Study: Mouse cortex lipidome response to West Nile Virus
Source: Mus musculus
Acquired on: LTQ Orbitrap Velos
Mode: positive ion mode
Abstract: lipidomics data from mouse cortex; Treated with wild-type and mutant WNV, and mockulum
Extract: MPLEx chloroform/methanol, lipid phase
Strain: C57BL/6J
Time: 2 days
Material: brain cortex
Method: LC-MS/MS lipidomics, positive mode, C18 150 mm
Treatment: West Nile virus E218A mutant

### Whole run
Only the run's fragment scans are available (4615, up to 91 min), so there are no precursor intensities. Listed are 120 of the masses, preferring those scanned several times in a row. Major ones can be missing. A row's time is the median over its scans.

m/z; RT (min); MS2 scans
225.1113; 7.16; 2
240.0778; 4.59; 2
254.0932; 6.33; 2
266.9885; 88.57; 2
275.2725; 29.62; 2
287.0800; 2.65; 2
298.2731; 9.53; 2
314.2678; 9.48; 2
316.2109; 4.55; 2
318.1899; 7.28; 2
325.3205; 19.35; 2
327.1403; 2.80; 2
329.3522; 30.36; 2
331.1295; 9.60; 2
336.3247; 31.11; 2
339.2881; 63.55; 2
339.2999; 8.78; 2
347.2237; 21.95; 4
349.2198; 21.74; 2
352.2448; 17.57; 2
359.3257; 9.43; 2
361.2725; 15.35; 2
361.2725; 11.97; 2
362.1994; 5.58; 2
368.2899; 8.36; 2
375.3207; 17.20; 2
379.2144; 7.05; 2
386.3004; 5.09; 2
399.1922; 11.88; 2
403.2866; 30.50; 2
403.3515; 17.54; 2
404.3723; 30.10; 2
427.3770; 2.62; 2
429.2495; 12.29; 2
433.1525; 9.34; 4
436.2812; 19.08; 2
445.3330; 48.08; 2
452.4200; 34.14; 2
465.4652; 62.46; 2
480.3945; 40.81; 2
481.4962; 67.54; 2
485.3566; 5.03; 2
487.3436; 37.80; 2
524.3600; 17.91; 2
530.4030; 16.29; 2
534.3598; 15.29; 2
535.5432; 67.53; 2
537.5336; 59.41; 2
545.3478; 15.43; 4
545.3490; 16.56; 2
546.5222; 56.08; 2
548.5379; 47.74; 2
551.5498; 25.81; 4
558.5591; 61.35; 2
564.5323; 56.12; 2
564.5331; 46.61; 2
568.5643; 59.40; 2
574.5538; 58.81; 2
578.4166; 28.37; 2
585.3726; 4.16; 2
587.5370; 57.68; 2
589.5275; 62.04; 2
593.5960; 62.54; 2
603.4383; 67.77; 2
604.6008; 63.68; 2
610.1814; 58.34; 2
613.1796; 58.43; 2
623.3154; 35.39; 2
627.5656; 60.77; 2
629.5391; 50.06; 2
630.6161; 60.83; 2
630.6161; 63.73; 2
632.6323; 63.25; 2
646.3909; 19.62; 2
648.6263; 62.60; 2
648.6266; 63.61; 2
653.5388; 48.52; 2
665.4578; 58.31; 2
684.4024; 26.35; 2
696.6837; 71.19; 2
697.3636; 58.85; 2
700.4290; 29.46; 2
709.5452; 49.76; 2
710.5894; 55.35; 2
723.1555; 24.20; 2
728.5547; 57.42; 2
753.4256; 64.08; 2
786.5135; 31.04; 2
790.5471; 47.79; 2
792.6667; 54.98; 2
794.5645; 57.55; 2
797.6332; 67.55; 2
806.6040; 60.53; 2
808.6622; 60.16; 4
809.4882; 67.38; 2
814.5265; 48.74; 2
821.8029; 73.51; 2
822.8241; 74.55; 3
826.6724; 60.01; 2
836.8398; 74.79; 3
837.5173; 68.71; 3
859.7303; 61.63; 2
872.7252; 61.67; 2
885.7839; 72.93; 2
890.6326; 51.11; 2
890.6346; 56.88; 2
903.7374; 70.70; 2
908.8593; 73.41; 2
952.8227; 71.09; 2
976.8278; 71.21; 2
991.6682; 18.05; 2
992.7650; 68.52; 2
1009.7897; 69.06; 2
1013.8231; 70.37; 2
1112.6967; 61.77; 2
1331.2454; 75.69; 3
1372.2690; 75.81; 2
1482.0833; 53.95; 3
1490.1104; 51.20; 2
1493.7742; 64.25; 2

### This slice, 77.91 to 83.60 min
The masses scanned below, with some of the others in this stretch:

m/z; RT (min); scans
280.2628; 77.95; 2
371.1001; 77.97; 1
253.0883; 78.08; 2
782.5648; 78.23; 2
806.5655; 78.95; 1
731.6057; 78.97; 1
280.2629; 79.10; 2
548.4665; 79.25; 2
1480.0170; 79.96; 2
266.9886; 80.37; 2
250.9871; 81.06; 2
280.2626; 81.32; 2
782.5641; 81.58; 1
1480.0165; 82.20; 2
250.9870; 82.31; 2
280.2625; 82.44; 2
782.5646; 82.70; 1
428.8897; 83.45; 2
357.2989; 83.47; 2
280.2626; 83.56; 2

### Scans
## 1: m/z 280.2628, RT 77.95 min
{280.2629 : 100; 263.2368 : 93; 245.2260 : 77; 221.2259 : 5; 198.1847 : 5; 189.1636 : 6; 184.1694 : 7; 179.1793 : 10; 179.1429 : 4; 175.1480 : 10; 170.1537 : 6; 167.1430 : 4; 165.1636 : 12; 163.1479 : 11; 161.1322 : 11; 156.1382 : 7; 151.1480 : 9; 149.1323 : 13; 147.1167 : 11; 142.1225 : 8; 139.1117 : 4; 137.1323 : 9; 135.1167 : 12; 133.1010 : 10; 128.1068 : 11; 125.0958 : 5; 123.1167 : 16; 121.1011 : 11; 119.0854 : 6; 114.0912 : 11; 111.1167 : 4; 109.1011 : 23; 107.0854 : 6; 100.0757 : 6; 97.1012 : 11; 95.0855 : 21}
Likely the lipid FA 18:2 amide (C18H33NO, [M+H]+). Estimated probability 0.78.
Fragment ions:
  95.0855 C7H11+
  97.1012 C7H13+
  100.0757 C5H10NO+
  107.0854 C8H11+
  109.1011 C8H13+
  111.1167 C8H15+
  114.0912 C6H12NO+
  119.0854 C9H11+
  121.1011 C9H13+
  123.1167 C9H15+
  125.0958 C8H13O+
  128.1068 C7H14NO+
  133.1010 C10H13+
  135.1167 C10H15+
  137.1323 C10H17+
  139.1117 C9H15O+
  142.1225 C8H16NO+
  147.1167 C11H15+
  149.1323 C11H17+
  151.1480 C11H19+
  156.1382 C9H18NO+
  163.1479 C12H19+
  165.1636 C12H21+
  167.1430 C11H19O+
  170.1537 C10H20NO+
  179.1429 C12H19O+
  179.1793 C13H23+
  184.1694 C11H22NO+ loss of C7H12
  198.1847 C12H24NO+ loss of C6H10
  221.2259 C16H29+ loss of C2H5NO
  245.2260 C18H29+ loss of H2O + NH3
  263.2368 C18H31O+ loss of NH3
  280.2629 C18H34NO+ (precursor)

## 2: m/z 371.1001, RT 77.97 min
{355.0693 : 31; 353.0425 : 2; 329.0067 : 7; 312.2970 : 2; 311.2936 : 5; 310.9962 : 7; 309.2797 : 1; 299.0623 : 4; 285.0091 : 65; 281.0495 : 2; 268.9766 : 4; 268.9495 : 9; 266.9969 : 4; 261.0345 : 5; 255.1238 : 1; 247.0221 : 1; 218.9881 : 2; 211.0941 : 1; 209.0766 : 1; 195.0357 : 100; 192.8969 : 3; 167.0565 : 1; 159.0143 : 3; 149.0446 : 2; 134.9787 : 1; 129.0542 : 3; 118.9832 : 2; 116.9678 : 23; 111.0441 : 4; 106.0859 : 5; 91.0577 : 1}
Reads as siloxane background ion. Estimated probability 0.95.

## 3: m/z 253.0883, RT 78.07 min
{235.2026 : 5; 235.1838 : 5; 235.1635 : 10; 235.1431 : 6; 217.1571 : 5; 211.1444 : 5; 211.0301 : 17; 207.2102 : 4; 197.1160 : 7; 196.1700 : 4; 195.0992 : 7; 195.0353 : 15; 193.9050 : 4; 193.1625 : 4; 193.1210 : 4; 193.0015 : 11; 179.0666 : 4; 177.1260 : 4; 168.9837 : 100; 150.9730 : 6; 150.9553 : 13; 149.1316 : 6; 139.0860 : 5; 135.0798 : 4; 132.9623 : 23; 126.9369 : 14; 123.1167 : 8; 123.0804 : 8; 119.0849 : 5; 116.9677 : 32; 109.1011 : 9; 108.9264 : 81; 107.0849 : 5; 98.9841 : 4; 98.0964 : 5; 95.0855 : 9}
Small ions: 149.1316 C11H17+, 123.1167 C9H15+, 123.0804 C8H11O+, 119.0849 C9H11+, 109.1011 C8H13+, 95.0855 C7H11+.

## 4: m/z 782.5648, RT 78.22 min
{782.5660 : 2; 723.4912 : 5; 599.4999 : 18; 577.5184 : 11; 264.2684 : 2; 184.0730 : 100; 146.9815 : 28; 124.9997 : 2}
Ion formula C42H82NNaO8P+; adduct and structure open. Estimated probability 0.97. Class: Glycerophospholipids.
Fragment ions:
  146.9815 C2H5NaO4P+
  723.4912 C39H73NaO8P+ loss of C3H9N
  782.5660 C42H82NNaO8P+ (precursor)

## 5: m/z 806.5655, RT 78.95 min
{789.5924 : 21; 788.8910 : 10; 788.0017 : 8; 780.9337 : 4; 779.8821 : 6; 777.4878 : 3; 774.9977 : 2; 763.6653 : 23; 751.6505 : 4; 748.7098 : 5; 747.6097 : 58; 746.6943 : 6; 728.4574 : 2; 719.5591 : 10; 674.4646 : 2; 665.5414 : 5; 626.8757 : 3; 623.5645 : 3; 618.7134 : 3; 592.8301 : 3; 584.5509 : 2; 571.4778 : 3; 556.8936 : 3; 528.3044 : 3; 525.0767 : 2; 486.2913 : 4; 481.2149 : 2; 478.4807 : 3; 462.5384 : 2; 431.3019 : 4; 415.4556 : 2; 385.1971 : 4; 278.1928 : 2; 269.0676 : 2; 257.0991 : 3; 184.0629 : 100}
Best ion formula, uncertain: C46H81NO8P+.

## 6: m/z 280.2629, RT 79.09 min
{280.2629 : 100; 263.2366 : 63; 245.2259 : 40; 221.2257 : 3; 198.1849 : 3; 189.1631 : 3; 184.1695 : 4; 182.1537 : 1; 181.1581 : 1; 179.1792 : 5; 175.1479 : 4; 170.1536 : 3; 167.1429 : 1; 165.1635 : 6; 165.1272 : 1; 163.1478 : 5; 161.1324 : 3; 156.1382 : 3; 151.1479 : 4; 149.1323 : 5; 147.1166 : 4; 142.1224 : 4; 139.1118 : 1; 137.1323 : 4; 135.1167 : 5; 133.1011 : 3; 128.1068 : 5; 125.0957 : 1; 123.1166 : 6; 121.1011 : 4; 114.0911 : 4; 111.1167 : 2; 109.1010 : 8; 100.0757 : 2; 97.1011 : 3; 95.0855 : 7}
Ion formula C18H34NO+; adduct and structure open. Estimated probability 1.00. Class: Fatty Acyls.
Fragment ions:
  95.0855 C7H11+
  97.1011 C7H13+
  109.1010 C8H13+
  114.0911 C6H12NO+
  121.1011 C9H13+
  123.1166 C9H15+
  128.1068 C7H14NO+
  133.1011 C10H13+
  135.1167 C10H15+
  137.1323 C10H17+
  142.1224 C8H16NO+
  147.1166 C11H15+
  149.1323 C11H17+
  151.1479 C11H19+
  156.1382 C9H18NO+
  163.1478 C12H19+
  165.1635 C12H21+
  170.1536 C10H20NO+
  179.1792 C13H23+
  184.1695 C11H22NO+ loss of C7H12
  198.1849 C12H24NO+ loss of C6H10
  221.2257 C16H29+ loss of C2H5NO
  245.2259 C18H29+ loss of H2O + NH3
  263.2366 C18H31O+ loss of NH3
  280.2629 C18H34NO+ (precursor)

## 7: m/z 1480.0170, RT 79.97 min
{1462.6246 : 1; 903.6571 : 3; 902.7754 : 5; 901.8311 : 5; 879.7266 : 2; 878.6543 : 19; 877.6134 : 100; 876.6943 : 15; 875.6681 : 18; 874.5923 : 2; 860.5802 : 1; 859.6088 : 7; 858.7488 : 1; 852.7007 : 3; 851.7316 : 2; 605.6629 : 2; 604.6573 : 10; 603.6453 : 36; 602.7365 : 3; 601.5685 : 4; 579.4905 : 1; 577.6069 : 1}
Best ion formula, uncertain: C81H150NaO17P2+. This scan alone may not settle the call. Some main peaks are unassigned, so the spectrum may be mixed.

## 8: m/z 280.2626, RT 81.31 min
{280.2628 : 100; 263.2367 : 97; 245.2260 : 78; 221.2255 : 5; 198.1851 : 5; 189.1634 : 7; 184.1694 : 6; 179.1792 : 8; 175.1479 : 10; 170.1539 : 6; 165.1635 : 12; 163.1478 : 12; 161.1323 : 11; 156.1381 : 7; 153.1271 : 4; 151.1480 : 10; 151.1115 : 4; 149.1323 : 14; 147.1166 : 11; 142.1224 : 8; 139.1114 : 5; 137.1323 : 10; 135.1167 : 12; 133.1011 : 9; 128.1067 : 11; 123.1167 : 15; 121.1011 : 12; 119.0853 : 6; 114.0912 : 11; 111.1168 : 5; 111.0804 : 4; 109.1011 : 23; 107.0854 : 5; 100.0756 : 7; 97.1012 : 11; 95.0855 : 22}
Likely the lipid FA 18:2 amide (C18H33NO, [M+H]+). Estimated probability 0.74.
Fragment ions:
  95.0855 C7H11+
  97.1012 C7H13+
  100.0756 C5H10NO+
  107.0854 C8H11+
  109.1011 C8H13+
  111.0804 C7H11O+
  111.1168 C8H15+
  114.0912 C6H12NO+
  119.0853 C9H11+
  121.1011 C9H13+
  123.1167 C9H15+
  128.1067 C7H14NO+
  133.1011 C10H13+
  135.1167 C10H15+
  137.1323 C10H17+
  139.1114 C9H15O+
  142.1224 C8H16NO+
  147.1166 C11H15+
  149.1323 C11H17+
  151.1115 C10H15O+
  151.1480 C11H19+
  153.1271 C10H17O+
  156.1381 C9H18NO+
  163.1478 C12H19+
  165.1635 C12H21+
  170.1539 C10H20NO+
  179.1792 C13H23+
  184.1694 C11H22NO+ loss of C7H12
  198.1851 C12H24NO+ loss of C6H10
  221.2255 C16H29+ loss of C2H5NO
  245.2260 C18H29+ loss of H2O + NH3
  263.2367 C18H31O+ loss of NH3
  280.2628 C18H34NO+ (precursor)

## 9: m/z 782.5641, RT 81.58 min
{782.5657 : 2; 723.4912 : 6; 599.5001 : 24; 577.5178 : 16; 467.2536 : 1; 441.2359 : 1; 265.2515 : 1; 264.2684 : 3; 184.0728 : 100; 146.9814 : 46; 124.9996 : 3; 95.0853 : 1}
Ion formula C42H82NNaO8P+; adduct and structure open. Estimated probability 0.97. Class: Glycerophospholipids.
Fragment ions:
  146.9814 C2H5NaO4P+
  723.4912 C39H73NaO8P+ loss of C3H9N
  782.5657 C42H82NNaO8P+ (precursor)

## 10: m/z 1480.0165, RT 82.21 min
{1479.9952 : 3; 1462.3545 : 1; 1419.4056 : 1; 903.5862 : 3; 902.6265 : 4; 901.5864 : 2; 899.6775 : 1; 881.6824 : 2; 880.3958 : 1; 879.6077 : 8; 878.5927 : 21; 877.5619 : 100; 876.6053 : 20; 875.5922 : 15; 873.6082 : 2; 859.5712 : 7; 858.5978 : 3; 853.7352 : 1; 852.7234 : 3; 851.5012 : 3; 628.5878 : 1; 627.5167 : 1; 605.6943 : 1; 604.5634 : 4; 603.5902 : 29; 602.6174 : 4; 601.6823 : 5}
Best ion formula, uncertain: C81H150NaO17P2+. This scan alone may not settle the call. Some main peaks are unassigned, so the spectrum may be mixed.

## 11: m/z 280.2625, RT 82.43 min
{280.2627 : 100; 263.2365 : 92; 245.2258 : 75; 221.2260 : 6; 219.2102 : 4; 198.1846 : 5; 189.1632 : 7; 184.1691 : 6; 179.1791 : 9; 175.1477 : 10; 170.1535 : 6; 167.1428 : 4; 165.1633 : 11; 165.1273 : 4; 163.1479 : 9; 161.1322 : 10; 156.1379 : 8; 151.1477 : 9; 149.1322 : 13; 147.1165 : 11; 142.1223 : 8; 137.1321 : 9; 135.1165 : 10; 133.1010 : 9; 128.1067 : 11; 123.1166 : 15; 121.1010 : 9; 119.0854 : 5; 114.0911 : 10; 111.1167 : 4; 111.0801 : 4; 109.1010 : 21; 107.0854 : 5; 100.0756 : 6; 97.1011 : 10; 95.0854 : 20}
Likely formula C18H33NO ([M+H]+, ion C18H34NO+). Estimated probability 0.88. Class: Fatty Acyls.
Fragment ions:
  95.0854 C7H11+
  97.1011 C7H13+
  100.0756 C5H10NO+
  107.0854 C8H11+
  109.1010 C8H13+
  111.0801 C7H11O+
  111.1167 C8H15+
  114.0911 C6H12NO+
  119.0854 C9H11+
  121.1010 C9H13+
  123.1166 C9H15+
  128.1067 C7H14NO+
  133.1010 C10H13+
  135.1165 C10H15+
  137.1321 C10H17+
  142.1223 C8H16NO+
  147.1165 C11H15+
  149.1322 C11H17+
  151.1477 C11H19+
  156.1379 C9H18NO+
  163.1479 C12H19+
  165.1273 C11H17O+
  165.1633 C12H21+
  167.1428 C11H19O+
  170.1535 C10H20NO+
  179.1791 C13H23+
  184.1691 C11H22NO+ loss of C7H12
  198.1846 C12H24NO+ loss of C6H10
  219.2102 C16H27+ loss of C2H7NO
  221.2260 C16H29+ loss of C2H5NO
  245.2258 C18H29+ loss of H2O + NH3
  263.2365 C18H31O+ loss of NH3
  280.2627 C18H34NO+ (precursor)

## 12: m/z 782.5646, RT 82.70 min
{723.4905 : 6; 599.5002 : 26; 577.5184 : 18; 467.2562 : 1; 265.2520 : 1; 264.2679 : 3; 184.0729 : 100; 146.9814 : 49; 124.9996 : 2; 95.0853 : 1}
Ion formula C42H82NNaO8P+; adduct and structure open. Estimated probability 0.97. Class: Glycerophospholipids.
Fragment ions:
  146.9814 C2H5NaO4P+
  723.4905 C39H73NaO8P+ loss of C3H9N

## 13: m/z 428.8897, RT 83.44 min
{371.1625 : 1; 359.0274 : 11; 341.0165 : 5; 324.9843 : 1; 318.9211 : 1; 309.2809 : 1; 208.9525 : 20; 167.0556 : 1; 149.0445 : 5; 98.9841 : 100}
[M+H]+ of C9H15Cl6O4P; probably Tris(1,3-dichloro-2-propyl) phosphate, O=P(OC(CCl)CCl)(OC(CCl)CCl)OC(CCl)CCl or a near isomer. Estimated probability 0.77. Class: Organic phosphoric acids and derivatives.
Candidates for C9H15Cl6O4P [M+H]+, with the chance of each:
  Tris(1,3-dichloro-2-propyl) phosphate, O=P(OC(CCl)CCl)(OC(CCl)CCl)OC(CCl)CCl, p=49%
  not listed, p=51%
Fragment ions:
  208.9525 C3H8Cl2O4P+

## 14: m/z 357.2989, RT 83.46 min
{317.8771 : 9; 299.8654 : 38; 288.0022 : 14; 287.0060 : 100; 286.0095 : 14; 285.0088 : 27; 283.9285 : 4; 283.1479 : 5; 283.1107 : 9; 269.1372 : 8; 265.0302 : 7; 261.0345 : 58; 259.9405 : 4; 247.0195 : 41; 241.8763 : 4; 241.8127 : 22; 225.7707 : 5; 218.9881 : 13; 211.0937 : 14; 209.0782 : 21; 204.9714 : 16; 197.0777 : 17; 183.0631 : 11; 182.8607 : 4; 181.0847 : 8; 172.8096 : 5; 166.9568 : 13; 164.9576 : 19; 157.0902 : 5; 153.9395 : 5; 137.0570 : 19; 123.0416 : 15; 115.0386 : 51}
Likely formula C21H40O4 ([M+H]+, ion C21H41O4+).

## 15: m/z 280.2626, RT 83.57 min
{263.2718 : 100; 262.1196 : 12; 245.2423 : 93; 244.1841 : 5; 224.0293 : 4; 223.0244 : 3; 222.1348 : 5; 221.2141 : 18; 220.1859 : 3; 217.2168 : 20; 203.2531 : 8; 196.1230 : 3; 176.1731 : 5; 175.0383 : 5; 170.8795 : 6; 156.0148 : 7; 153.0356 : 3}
Ion formula C18H34NO+; adduct and structure open. This scan alone may not settle the call. Some main peaks are unassigned, so the spectrum may be mixed.

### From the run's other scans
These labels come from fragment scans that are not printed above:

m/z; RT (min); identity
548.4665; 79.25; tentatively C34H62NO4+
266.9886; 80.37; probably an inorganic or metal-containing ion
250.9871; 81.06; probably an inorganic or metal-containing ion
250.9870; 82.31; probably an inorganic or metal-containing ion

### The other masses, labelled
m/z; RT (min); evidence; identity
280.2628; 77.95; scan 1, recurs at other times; likely FA 18:2 amide, C18H33NO [M+H]+ (perhaps background, or a peak's tail)
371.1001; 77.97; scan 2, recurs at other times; probably a siloxane background ion (perhaps background, or a peak's tail)
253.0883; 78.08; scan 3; no label
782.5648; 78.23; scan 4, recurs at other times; C42H82NNaO8P+ (perhaps background, or a peak's tail)
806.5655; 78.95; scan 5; tentatively C46H81NO8P+
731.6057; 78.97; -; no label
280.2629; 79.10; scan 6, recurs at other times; C18H34NO+ (perhaps background, or a peak's tail)
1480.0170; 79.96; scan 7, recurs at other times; tentatively C81H150NaO17P2+ (the spectrum may be mixed) (perhaps background, or a peak's tail)
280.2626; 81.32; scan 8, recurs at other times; likely FA 18:2 amide, C18H33NO [M+H]+ (perhaps background, or a peak's tail)
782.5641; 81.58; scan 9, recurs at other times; C42H82NNaO8P+ (perhaps background, or a peak's tail)
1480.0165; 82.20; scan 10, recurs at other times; tentatively C81H150NaO17P2+ (the spectrum may be mixed) (perhaps background, or a peak's tail)
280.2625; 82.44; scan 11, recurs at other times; probably C18H33NO [M+H]+ (perhaps background, or a peak's tail)
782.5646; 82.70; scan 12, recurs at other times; C42H82NNaO8P+ (perhaps background, or a peak's tail)
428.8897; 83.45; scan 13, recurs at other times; likely Tris(1,3-dichloro-2-propyl) phosphate or an isomer, C9H15Cl6O4P [M+H]+, usually a lab contaminant (perhaps background, or a peak's tail)
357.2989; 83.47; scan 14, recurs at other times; probably C21H40O4 [M+H]+ (perhaps background, or a peak's tail)
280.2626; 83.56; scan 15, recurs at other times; probably C18H34NO+ (the spectrum may be mixed) (perhaps background, or a peak's tail)